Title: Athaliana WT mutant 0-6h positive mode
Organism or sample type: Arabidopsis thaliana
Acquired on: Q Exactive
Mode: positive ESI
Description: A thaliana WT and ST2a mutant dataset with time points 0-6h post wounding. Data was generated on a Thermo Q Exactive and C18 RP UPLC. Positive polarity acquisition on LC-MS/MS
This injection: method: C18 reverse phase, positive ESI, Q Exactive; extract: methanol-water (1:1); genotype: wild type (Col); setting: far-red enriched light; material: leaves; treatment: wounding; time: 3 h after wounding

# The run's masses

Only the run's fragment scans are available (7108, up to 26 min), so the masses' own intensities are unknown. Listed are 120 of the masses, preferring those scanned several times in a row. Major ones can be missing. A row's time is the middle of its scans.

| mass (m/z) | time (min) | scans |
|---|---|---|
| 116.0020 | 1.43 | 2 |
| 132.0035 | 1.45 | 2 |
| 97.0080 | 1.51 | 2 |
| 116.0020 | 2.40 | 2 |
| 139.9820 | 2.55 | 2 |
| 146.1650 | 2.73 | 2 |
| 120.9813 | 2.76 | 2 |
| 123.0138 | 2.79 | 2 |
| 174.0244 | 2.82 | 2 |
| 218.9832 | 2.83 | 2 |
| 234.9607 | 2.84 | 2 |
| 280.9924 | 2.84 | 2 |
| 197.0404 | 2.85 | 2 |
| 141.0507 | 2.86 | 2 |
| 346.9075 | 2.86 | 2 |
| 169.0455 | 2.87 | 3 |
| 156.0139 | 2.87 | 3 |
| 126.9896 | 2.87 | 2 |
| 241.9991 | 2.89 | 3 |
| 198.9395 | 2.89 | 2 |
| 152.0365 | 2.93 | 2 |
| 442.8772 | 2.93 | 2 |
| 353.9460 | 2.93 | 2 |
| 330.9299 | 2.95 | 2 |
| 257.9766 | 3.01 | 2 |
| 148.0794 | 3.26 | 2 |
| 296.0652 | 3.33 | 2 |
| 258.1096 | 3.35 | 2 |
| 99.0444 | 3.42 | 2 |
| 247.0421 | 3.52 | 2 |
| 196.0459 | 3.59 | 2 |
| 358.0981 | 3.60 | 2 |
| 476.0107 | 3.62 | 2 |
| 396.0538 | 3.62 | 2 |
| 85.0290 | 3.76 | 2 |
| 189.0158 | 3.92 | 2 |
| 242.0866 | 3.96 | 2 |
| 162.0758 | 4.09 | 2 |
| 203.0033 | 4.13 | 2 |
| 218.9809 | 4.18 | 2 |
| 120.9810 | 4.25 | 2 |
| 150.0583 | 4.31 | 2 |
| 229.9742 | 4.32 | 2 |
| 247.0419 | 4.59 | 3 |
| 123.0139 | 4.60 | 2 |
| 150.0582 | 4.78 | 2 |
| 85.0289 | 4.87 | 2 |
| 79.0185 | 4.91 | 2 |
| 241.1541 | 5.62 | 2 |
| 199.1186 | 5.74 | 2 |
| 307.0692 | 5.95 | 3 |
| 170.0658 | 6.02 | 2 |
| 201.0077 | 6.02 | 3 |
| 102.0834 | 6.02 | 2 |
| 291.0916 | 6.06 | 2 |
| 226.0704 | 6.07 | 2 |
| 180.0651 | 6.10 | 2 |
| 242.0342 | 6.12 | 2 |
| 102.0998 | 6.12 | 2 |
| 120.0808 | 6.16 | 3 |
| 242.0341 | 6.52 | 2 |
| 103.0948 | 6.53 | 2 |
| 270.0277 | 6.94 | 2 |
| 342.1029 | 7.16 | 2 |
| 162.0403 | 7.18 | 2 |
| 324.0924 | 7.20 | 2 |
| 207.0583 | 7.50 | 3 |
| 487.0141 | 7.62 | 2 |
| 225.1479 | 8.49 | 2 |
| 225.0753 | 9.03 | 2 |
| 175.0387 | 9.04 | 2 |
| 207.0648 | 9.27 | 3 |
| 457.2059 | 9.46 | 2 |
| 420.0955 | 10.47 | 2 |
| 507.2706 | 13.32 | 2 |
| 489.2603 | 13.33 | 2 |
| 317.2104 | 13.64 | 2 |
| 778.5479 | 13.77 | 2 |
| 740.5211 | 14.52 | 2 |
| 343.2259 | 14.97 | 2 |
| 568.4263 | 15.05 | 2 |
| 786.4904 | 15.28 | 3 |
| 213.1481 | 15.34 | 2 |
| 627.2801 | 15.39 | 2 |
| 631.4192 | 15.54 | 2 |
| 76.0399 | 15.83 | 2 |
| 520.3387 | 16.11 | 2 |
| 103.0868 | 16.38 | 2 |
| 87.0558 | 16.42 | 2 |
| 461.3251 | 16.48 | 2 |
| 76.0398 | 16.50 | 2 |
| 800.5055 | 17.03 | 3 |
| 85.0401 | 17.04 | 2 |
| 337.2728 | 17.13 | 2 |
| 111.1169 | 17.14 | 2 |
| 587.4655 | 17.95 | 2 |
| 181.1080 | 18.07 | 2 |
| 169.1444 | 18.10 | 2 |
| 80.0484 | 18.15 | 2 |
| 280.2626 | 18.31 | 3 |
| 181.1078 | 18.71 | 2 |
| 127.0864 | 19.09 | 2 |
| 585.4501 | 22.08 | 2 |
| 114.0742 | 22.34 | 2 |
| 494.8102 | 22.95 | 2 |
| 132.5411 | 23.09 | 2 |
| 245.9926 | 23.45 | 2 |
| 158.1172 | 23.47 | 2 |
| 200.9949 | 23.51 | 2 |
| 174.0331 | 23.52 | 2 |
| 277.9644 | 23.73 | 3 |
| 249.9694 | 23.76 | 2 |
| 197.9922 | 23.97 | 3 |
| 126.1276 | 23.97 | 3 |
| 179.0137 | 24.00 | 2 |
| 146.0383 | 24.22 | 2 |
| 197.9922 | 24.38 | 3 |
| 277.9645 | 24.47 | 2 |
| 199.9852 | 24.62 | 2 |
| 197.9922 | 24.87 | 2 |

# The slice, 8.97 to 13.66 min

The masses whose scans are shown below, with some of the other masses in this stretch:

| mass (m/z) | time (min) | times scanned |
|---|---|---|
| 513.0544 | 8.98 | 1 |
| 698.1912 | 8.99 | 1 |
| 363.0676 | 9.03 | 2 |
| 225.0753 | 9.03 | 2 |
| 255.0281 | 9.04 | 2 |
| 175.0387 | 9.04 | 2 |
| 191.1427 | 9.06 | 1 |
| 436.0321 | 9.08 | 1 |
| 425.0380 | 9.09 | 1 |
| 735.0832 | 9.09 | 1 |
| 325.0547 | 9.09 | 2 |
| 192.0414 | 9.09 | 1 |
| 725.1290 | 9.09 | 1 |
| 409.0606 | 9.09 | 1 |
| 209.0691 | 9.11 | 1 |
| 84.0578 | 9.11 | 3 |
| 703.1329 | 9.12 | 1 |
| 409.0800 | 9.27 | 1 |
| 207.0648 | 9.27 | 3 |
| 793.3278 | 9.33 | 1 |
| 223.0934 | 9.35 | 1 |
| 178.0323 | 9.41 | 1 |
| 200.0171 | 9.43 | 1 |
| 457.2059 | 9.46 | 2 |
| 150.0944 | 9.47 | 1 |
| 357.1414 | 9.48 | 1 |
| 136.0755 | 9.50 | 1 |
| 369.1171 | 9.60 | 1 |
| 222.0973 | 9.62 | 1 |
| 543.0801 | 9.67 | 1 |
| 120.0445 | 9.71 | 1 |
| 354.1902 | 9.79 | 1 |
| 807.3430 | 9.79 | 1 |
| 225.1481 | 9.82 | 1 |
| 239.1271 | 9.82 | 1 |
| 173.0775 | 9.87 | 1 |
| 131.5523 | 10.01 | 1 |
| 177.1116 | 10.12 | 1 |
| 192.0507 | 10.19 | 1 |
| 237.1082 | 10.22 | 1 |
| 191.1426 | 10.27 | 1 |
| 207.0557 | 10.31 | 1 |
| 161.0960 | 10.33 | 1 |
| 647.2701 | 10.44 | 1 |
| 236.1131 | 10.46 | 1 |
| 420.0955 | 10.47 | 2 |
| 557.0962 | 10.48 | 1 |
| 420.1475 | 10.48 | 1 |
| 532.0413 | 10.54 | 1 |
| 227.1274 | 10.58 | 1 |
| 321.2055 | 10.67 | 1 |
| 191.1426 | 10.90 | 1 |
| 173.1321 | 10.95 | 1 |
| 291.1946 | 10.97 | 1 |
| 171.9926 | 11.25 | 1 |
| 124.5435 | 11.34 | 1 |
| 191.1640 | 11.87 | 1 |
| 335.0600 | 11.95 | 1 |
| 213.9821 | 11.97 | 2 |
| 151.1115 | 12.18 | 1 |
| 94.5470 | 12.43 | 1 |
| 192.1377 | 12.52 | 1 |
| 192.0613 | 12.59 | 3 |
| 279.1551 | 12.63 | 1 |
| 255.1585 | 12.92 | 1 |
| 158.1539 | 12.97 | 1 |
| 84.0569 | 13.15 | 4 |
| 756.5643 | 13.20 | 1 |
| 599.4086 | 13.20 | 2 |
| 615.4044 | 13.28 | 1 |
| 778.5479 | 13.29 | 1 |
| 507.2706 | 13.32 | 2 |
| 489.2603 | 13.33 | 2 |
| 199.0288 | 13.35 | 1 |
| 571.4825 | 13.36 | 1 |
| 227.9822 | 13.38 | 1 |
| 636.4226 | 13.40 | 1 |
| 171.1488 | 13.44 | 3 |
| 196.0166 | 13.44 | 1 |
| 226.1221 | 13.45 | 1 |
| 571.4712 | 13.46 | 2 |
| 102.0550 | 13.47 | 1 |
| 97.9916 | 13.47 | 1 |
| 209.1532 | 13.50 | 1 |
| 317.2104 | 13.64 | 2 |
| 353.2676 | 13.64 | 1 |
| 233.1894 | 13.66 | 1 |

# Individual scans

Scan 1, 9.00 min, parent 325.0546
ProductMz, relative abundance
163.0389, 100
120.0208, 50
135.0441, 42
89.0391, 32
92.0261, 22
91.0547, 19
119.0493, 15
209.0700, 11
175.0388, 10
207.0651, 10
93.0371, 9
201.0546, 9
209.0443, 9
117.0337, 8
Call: C14H13O9+; most likely C14H12O9 as [M+H]+. No structure assigned.
Peak assignments: 209.0443: C10H9O5+ | 207.0651: C11H11O4+ | 201.0546: C12H9O3+ | 175.0388: C10H7O3+ | 163.0389: C9H7O3+ | 135.0441: C8H7O2+ | 120.0208: C7H4O2+• | 119.0493: C8H7O+ | 117.0337: C8H5O+ | 92.0261: C6H4O+• | 91.0547: C7H7+ | 89.0391: C7H5+

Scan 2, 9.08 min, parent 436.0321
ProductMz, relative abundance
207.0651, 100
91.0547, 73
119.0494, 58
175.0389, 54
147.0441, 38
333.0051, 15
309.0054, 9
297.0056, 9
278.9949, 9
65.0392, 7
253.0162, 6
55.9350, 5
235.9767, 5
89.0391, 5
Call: Low-mass fragments fit 91.0547 C7H7+, 65.0392 C5H5+. Formula: undetermined. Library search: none.

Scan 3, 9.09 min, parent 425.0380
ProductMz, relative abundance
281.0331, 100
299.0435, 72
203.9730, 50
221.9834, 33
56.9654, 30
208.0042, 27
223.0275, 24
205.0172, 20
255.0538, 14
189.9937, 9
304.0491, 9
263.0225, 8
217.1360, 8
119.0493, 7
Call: Formula candidates: C14H17O13S+, score 0.78. The first would be C14H16O13S as [M+H]+. If C14H17O13S+: fragments: 281.0331 C9H13O8S+, 263.0225 C9H11O7S+, 223.0275 C7H11O6S+, 205.0172 C7H9O5S+, 119.0493 C8H7O+. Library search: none.

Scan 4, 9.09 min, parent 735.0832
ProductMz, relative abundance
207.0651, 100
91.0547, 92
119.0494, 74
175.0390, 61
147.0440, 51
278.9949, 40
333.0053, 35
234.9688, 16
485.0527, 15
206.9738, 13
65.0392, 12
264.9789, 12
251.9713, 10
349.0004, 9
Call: Low-mass fragments fit 91.0547 C7H7+, 65.0392 C5H5+. Formula: undetermined. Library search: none.

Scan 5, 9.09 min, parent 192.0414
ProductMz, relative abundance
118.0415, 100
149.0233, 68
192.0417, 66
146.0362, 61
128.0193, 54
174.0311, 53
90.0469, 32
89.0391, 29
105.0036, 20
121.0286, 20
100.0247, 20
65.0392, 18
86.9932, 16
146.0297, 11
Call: Mass differences fit H2O to 174.0311, CH2O2 to 146.0362, C2H2O3 to 118.0415. Low-mass fragments fit 89.0391 C7H5+, 65.0392 C5H5+. Formula: undetermined. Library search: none.

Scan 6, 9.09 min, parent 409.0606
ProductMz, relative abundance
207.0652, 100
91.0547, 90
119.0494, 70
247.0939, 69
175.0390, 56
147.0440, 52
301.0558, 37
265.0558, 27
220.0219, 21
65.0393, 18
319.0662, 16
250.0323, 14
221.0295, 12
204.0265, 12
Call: Reads as calcium adduct ion (CaC9H20N3O11Na+).

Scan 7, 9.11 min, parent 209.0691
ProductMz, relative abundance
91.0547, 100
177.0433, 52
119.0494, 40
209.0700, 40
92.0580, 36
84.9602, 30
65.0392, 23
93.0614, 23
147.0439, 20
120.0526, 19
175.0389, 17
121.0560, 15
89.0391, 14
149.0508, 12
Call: Mass differences fit CH4O to 177.0433. Low-mass fragments fit 91.0547 C7H7+, 89.0391 C7H5+, 65.0392 C5H5+. Formula: undetermined. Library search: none.

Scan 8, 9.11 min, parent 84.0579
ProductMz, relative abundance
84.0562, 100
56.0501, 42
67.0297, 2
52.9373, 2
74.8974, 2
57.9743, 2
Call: Low-mass fragments fit 67.0297 C3H3N2+, 56.0501 C3H6N+. Formula: undetermined. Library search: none.

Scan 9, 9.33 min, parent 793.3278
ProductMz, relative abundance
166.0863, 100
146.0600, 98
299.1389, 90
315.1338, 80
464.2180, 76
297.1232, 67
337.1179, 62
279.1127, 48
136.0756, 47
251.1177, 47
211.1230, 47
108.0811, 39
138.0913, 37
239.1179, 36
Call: [M+H]+ of C40H48N4O13; a weak lead is Bn-NCC-2, C=CC1=C(C)C(Cc2[nH]c(C3c4[nH]c(Cc5[nH]c(C=O)c(C)c5CCOC5OC(CO)C(O)C(O)C5O)c(C)c4C(=O)C3C(=O)O)c(CCC(=O)O)c2C)NC1=O or something close to it.
Peak assignments: 464.2180: C26H30N3O5+ | 337.1179: C16H19NO7+• | 315.1338: C17H19N2O4+ | 299.1389: C17H19N2O3+ | 297.1232: C17H17N2O3+ | 279.1127: C17H15N2O2+ | 239.1179: C15H15N2O+ | 211.1230: C14H15N2+ | 166.0863: C9H12NO2+ | 146.0600: C9H8NO+ | 138.0913: C8H12NO+ | 136.0756: C8H10NO+ | 108.0811: C7H10N+
Chance of each structure for C40H48N4O13 [M+H]+: 10% Bn-NCC-2, C=CC1=C(C)C(Cc2[nH]c(C3c4[nH]c(Cc5[nH]c(C=O)c(C)c5CCOC5OC(CO)C(O)C(O)C5O)c(C)c4C(=O)C3C(=O)O)c(CCC(=O)O)c2C)NC1=O | 90% none of these

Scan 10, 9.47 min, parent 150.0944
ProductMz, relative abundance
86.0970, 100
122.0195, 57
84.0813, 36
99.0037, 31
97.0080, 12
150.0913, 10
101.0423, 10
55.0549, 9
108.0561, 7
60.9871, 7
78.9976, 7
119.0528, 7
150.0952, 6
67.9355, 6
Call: Best ion formula, uncertain: C6H16NOS+. The call may need more than this one scan.
Peak assignments: 150.0952: precursor | 119.0528: C5H11OS+ loss of CH5N | 101.0423: C5H9S+ | 86.0970: C5H12N+ loss of CH4OS | 84.0813: C5H10N+ | 55.0549: C4H7+

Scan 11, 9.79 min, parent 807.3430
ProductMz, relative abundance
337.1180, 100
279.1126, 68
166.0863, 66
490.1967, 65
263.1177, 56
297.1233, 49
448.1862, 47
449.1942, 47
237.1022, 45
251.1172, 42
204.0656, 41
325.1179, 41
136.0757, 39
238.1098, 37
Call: [M+H]+ of C41H50N4O13; a weak lead is C=CC1=C(C)C(Cc2[nH]c(C3c4[nH]c(Cc5[nH]c(C=O)c(C)c5CCOC5OC(CO)C(O)C(O)C5O)c(C)c4C(=O)C3C(=O)OC)c(CCC(=O)O)c2C)NC1=O or something close to it.
Peak assignments: 490.1967: C24H30N2O9+• | 449.1942: C22H29N2O8+ | 448.1862: C22H28N2O8+• | 337.1180: C16H19NO7+• | 325.1179: C15H19NO7+• | 297.1233: C17H17N2O3+ | 263.1177: C17H15N2O+ | 237.1022: C15H13N2O+ | 204.0656: C11H10NO3+ | 166.0863: C9H12NO2+ | 136.0757: C8H10NO+
Chance of each structure for C41H50N4O13 [M+H]+: 16% C=CC1=C(C)C(Cc2[nH]c(C3c4[nH]c(Cc5[nH]c(C=O)c(C)c5CCOC5OC(CO)C(O)C(O)C5O)c(C)c4C(=O)C3C(=O)OC)c(CCC(=O)O)c2C)NC1=O | 84% none of these

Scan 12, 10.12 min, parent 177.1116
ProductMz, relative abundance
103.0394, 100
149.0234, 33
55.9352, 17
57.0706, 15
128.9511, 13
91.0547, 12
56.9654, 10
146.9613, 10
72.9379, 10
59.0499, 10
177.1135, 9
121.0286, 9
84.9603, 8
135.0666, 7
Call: C8H17O4+; most likely C8H16O4 as [M+H]+. No structure assigned.
Peak assignments: 177.1135: precursor | 135.0666: C5H11O4+ loss of C3H6 | 103.0394: C4H7O3+ loss of C4H10O | 91.0547: C7H7+ | 59.0499: C3H7O+ | 57.0706: C4H9+
Chance of each structure for C8H16O4 [M+H]+: 20% (2-butoxyethoxy)acetic acid, CCCCOCCOCC(=O)O | 6% 2,2,2-triethoxyacetaldehyde, CCOC(C=O)(OCC)OCC | 74% none of these

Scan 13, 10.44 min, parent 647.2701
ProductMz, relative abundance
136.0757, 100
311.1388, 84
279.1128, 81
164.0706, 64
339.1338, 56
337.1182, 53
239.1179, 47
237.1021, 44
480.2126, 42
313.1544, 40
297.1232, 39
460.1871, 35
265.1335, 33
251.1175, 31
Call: C34H39N4O9+; most likely C34H38N4O9 as [M+H]+. No structure assigned.
Peak assignments: 460.1871: C26H26N3O5+ | 339.1338: C19H19N2O4+ | 337.1182: C19H17N2O4+ | 311.1388: C18H19N2O3+ | 297.1232: C17H17N2O3+ | 279.1128: C17H15N2O2+ | 265.1335: C17H17N2O+ | 239.1179: C15H15N2O+ | 237.1021: C15H13N2O+ | 164.0706: C9H10NO2+ | 136.0757: C8H10NO+

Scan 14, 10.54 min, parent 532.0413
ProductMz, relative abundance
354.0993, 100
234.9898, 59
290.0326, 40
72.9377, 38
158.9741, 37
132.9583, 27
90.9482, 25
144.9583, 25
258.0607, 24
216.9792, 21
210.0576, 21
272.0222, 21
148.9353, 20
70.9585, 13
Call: Formula: undetermined. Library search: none.

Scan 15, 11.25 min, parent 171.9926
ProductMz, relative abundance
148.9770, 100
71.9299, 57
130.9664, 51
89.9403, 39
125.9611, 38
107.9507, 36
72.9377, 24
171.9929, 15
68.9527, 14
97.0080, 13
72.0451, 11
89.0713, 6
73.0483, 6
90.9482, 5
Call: Likely inorganic or metal-containing ion.

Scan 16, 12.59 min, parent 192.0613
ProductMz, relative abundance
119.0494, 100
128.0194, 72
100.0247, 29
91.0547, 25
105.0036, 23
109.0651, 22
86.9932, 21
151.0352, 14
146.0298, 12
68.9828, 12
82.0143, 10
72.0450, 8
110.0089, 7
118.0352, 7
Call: Low-mass fragments fit 91.0547 C7H7+. Formula: undetermined. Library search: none.

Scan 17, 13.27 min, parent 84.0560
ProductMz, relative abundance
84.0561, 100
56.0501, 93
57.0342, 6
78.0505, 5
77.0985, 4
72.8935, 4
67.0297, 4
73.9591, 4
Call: C3H6N3+; most likely C3H5N3 as [M+H]+. No structure assigned.

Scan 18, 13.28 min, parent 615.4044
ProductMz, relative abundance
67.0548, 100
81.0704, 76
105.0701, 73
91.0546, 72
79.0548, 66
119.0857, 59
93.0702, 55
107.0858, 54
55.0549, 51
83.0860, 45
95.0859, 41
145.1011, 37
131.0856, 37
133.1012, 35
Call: Best ion formula, uncertain: C40H55O5+. A better scan would help confirm this.
Peak assignments: 145.1011: C11H13+ | 133.1012: C10H13+ | 131.0856: C10H11+ | 119.0857: C9H11+ | 107.0858: C8H11+ | 105.0701: C8H9+ | 95.0859: C7H11+ | 93.0702: C7H9+ | 91.0546: C7H7+ | 83.0860: C6H11+ | 81.0704: C6H9+ | 79.0548: C6H7+ | 67.0548: C5H7+ | 55.0549: C4H7+

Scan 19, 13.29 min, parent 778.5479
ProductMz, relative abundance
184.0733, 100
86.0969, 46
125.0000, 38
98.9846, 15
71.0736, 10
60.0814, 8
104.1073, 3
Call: Low-mass fragments fit 86.0969 C5H12N+, 60.0814 C3H10N+. Formula: undetermined. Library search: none.

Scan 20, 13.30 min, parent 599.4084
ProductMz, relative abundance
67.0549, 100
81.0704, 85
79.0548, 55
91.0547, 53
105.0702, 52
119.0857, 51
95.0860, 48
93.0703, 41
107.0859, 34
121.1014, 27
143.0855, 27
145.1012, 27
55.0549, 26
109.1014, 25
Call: Best ion formula, uncertain: C40H55O4+.
Peak assignments: 145.1012: C11H13+ | 143.0855: C11H11+ | 121.1014: C9H13+ | 119.0857: C9H11+ | 109.1014: C8H13+ | 107.0859: C8H11+ | 105.0702: C8H9+ | 95.0860: C7H11+ | 93.0703: C7H9+ | 91.0547: C7H7+ | 81.0704: C6H9+ | 79.0548: C6H7+ | 67.0549: C5H7+ | 55.0549: C4H7+

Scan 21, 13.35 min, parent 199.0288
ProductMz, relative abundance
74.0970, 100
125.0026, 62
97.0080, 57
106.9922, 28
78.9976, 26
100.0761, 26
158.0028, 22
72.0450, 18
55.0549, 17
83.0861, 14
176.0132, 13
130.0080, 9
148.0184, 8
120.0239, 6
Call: Low-mass fragments fit 72.0450 C3H6NO+, 55.0549 C4H7+. Formula: undetermined. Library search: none.

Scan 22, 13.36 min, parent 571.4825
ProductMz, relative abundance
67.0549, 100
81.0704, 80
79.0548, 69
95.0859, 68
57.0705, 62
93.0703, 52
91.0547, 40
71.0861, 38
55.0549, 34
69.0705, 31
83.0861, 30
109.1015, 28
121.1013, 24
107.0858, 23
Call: Low-mass fragments fit 121.1013 C9H13+, 109.1015 C8H13+, 107.0858 C8H11+, 95.0859 C7H11+, 93.0703 C7H9+, 91.0547 C7H7+, 83.0861 C6H11+, 81.0704 C6H9+, 79.0548 C6H7+, 71.0861 C5H11+, 69.0705 C5H9+, 67.0549 C5H7+, 57.0705 C4H9+, 55.0549 C4H7+. Formula candidates: C34H68O4P+, score 0.09. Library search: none.

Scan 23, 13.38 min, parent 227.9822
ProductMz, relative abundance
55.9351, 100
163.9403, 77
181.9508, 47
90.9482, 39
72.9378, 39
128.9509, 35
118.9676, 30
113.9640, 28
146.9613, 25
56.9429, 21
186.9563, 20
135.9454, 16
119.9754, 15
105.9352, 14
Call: Likely inorganic or metal-containing ion.

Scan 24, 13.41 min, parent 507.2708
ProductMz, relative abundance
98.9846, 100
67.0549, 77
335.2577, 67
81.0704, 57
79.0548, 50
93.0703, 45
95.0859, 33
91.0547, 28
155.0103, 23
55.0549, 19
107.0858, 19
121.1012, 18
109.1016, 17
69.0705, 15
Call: Probably LPG 18:3, C24H43O9P, as [M+H]+.
Peak assignments: 155.0103: C3H8O5P+ | 121.1012: C9H13+ | 109.1016: C8H13+ | 107.0858: C8H11+ | 98.9846: H4O4P+ | 95.0859: C7H11+ | 93.0703: C7H9+ | 91.0547: C7H7+ | 81.0704: C6H9+ | 79.0548: C6H7+ | 69.0705: C5H9+ | 67.0549: C5H7+ | 55.0549: C4H7+

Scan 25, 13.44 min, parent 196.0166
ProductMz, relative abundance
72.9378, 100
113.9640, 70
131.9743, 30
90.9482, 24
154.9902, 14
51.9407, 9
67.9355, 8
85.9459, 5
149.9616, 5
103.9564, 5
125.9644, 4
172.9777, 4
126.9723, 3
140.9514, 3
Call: Likely inorganic or metal-containing ion.

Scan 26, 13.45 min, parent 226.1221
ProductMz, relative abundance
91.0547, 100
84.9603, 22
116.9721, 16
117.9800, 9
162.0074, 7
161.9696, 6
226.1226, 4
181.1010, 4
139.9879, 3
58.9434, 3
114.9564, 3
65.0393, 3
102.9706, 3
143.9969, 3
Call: Best ion formula, uncertain: C15H16NO+.
Peak assignments: 226.1226: precursor | 91.0547: C7H7+

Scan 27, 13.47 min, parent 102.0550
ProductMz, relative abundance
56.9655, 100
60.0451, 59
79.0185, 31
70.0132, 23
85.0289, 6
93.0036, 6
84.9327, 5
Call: Best ion formula, uncertain: C4H8NO2+. Some main peaks are unassigned, so the spectrum may be mixed.

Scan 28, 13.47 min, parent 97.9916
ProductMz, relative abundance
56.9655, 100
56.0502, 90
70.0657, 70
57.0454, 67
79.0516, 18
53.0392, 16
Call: Formula: undetermined. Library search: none.

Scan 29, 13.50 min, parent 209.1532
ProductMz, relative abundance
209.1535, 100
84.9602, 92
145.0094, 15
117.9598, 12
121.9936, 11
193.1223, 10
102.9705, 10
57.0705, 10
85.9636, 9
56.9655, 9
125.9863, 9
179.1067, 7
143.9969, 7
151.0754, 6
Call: Best ion formula, uncertain: C13H21O2+. Some main peaks are unassigned, so the spectrum may be mixed.

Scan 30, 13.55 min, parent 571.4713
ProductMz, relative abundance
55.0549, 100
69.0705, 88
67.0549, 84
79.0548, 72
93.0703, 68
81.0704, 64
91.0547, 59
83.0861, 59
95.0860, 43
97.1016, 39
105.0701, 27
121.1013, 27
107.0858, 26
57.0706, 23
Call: Best ion formula, uncertain: C37H63O4+.
Peak assignments: 121.1013: C9H13+ | 107.0858: C8H11+ | 105.0701: C8H9+ | 97.1016: C7H13+ | 95.0860: C7H11+ | 93.0703: C7H9+ | 91.0547: C7H7+ | 83.0861: C6H11+ | 81.0704: C6H9+ | 79.0548: C6H7+ | 69.0705: C5H9+ | 67.0549: C5H7+ | 57.0706: C4H9+ | 55.0549: C4H7+

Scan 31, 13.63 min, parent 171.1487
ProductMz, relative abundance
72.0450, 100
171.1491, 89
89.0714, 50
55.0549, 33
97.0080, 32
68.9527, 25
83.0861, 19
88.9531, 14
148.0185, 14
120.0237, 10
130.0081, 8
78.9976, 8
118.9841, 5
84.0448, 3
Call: Tentatively 3-Cyclohexyl-1,1-dimethylurea, CN(C)C(=O)NC1CCCCC1 (C9H18N2O, [M+H]+).
Peak assignments: 171.1491: precursor | 89.0714: C3H9N2O+ loss of C6H10 | 83.0861: C6H11+ loss of C3H8N2O | 72.0450: C3H6NO+ loss of C6H13N | 55.0549: C4H7+
Chance of each structure for C9H18N2O [M+H]+: 51% 3-Cyclohexyl-1,1-dimethylurea, CN(C)C(=O)NC1CCCCC1 | 49% none of these

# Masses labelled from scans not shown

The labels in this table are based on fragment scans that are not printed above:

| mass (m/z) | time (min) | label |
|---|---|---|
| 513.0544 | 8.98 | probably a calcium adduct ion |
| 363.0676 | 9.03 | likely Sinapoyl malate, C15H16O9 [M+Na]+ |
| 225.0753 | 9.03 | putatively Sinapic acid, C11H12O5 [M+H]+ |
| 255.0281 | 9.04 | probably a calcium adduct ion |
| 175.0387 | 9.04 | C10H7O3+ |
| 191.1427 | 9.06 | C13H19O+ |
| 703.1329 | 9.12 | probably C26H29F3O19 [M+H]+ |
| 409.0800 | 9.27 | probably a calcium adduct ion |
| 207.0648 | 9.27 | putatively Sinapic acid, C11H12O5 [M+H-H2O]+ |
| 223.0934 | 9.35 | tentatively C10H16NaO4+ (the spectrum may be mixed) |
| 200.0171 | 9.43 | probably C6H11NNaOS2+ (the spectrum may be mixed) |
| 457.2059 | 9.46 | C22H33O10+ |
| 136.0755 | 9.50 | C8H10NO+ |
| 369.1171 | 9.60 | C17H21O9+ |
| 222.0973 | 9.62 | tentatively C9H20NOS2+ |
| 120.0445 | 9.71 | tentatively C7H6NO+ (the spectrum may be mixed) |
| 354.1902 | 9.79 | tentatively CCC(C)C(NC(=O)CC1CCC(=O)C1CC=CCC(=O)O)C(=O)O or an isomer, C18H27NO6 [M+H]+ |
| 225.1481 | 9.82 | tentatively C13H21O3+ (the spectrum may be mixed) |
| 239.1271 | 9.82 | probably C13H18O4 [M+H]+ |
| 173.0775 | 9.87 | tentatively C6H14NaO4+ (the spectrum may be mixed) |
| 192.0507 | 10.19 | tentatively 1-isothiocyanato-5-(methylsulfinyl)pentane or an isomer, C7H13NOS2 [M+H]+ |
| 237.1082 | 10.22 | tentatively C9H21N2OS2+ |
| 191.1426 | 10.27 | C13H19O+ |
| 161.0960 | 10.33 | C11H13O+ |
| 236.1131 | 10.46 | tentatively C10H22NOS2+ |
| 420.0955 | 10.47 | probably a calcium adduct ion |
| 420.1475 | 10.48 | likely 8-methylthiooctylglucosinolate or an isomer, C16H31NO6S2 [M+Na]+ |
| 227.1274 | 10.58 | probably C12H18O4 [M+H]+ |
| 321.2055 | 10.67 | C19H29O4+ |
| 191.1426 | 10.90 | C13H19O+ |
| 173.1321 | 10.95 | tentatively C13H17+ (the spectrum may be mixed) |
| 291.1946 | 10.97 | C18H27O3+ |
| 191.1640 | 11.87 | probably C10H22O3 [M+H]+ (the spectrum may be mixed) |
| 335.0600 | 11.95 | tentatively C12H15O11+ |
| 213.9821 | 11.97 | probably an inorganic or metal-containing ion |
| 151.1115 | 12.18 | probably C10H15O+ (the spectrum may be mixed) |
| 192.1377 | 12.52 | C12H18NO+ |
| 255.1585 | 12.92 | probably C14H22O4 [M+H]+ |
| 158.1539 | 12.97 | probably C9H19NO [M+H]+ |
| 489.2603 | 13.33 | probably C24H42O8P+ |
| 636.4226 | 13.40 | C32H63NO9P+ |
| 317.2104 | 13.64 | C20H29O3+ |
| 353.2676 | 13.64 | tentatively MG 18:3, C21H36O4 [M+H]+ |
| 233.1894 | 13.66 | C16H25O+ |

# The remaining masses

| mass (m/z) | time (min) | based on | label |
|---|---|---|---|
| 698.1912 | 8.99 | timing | probably [2M+NH4]+ of the molecule that gives 363.0676 (likely Sinapoyl malate) |
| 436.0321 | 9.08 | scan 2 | unassigned |
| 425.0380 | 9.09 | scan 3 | unassigned |
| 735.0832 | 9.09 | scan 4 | unassigned |
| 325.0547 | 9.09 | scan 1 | probably C14H12O9 [M+H]+ |
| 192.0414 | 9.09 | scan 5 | unassigned |
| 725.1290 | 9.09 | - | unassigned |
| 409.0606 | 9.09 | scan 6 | probably a calcium adduct ion |
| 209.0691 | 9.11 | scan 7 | unassigned |
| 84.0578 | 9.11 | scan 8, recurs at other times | unassigned (perhaps background, or a peak's tail) |
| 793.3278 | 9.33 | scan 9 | tentatively Bn-NCC-2 or an isomer, C40H48N4O13 [M+H]+ |
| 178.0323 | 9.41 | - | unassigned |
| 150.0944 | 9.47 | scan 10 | tentatively C6H16NOS+ |
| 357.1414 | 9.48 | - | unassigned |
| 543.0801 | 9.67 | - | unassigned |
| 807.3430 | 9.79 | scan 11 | tentatively C=CC1=C(C)C(Cc2[nH]c(C3c4[nH]c(Cc5[nH]c(C=O)c(C)c5CCOC5OC(CO)C(O)C(O)C5O)c(C)c4C(=O)C3C(=O)OC)c(CCC(=O)O)c2C)NC1=O or an isomer, C41H50N4O13 [M+H]+ |
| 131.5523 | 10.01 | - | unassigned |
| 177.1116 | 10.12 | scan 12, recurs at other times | probably C8H16O4 [M+H]+ (perhaps background, or a peak's tail) |
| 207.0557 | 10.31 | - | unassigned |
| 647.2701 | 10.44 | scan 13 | probably C34H38N4O9 [M+H]+ |
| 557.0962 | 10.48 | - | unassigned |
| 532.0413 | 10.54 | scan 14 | unassigned |
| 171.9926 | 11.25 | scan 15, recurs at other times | probably an inorganic or metal-containing ion (perhaps background, or a peak's tail) |
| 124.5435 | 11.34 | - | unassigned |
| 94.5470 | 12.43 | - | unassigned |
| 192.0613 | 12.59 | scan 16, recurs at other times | unassigned (perhaps background, or a peak's tail) |
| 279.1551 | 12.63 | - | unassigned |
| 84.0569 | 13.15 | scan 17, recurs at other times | probably C3H5N3 [M+H]+ (perhaps background, or a peak's tail) |
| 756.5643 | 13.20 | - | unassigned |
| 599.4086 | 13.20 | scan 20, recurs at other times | tentatively C40H55O4+ (perhaps background, or a peak's tail) |
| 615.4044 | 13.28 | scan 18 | tentatively C40H55O5+ |
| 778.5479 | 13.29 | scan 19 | unassigned |
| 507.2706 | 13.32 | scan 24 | likely LPG 18:3, C24H43O9P [M+H]+ |
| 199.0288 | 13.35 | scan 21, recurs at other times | unassigned (perhaps background, or a peak's tail) |
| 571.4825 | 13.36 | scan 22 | unassigned |
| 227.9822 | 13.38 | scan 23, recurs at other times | probably an inorganic or metal-containing ion (perhaps background, or a peak's tail) |
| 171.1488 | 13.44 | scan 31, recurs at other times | tentatively 3-Cyclohexyl-1,1-dimethylurea, C9H18N2O [M+H]+ (perhaps background, or a peak's tail) |
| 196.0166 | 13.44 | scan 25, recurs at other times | probably an inorganic or metal-containing ion (perhaps background, or a peak's tail) |
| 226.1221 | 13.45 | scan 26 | tentatively C15H16NO+ |
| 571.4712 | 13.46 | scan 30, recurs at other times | tentatively C37H63O4+ (perhaps background, or a peak's tail) |
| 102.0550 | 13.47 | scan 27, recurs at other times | tentatively C4H8NO2+ (the spectrum may be mixed) (perhaps background, or a peak's tail) |
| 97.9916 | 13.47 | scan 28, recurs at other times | unassigned (perhaps background, or a peak's tail) |
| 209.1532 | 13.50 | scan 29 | tentatively C13H21O2+ (the spectrum may be mixed) |

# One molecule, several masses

- At 9.03 min, 2 masses probably come from one molecule, likely Sinapoyl malate (C15H16O9): 363.0676 [M+Na]+ and 698.1912 [2M+NH4]+.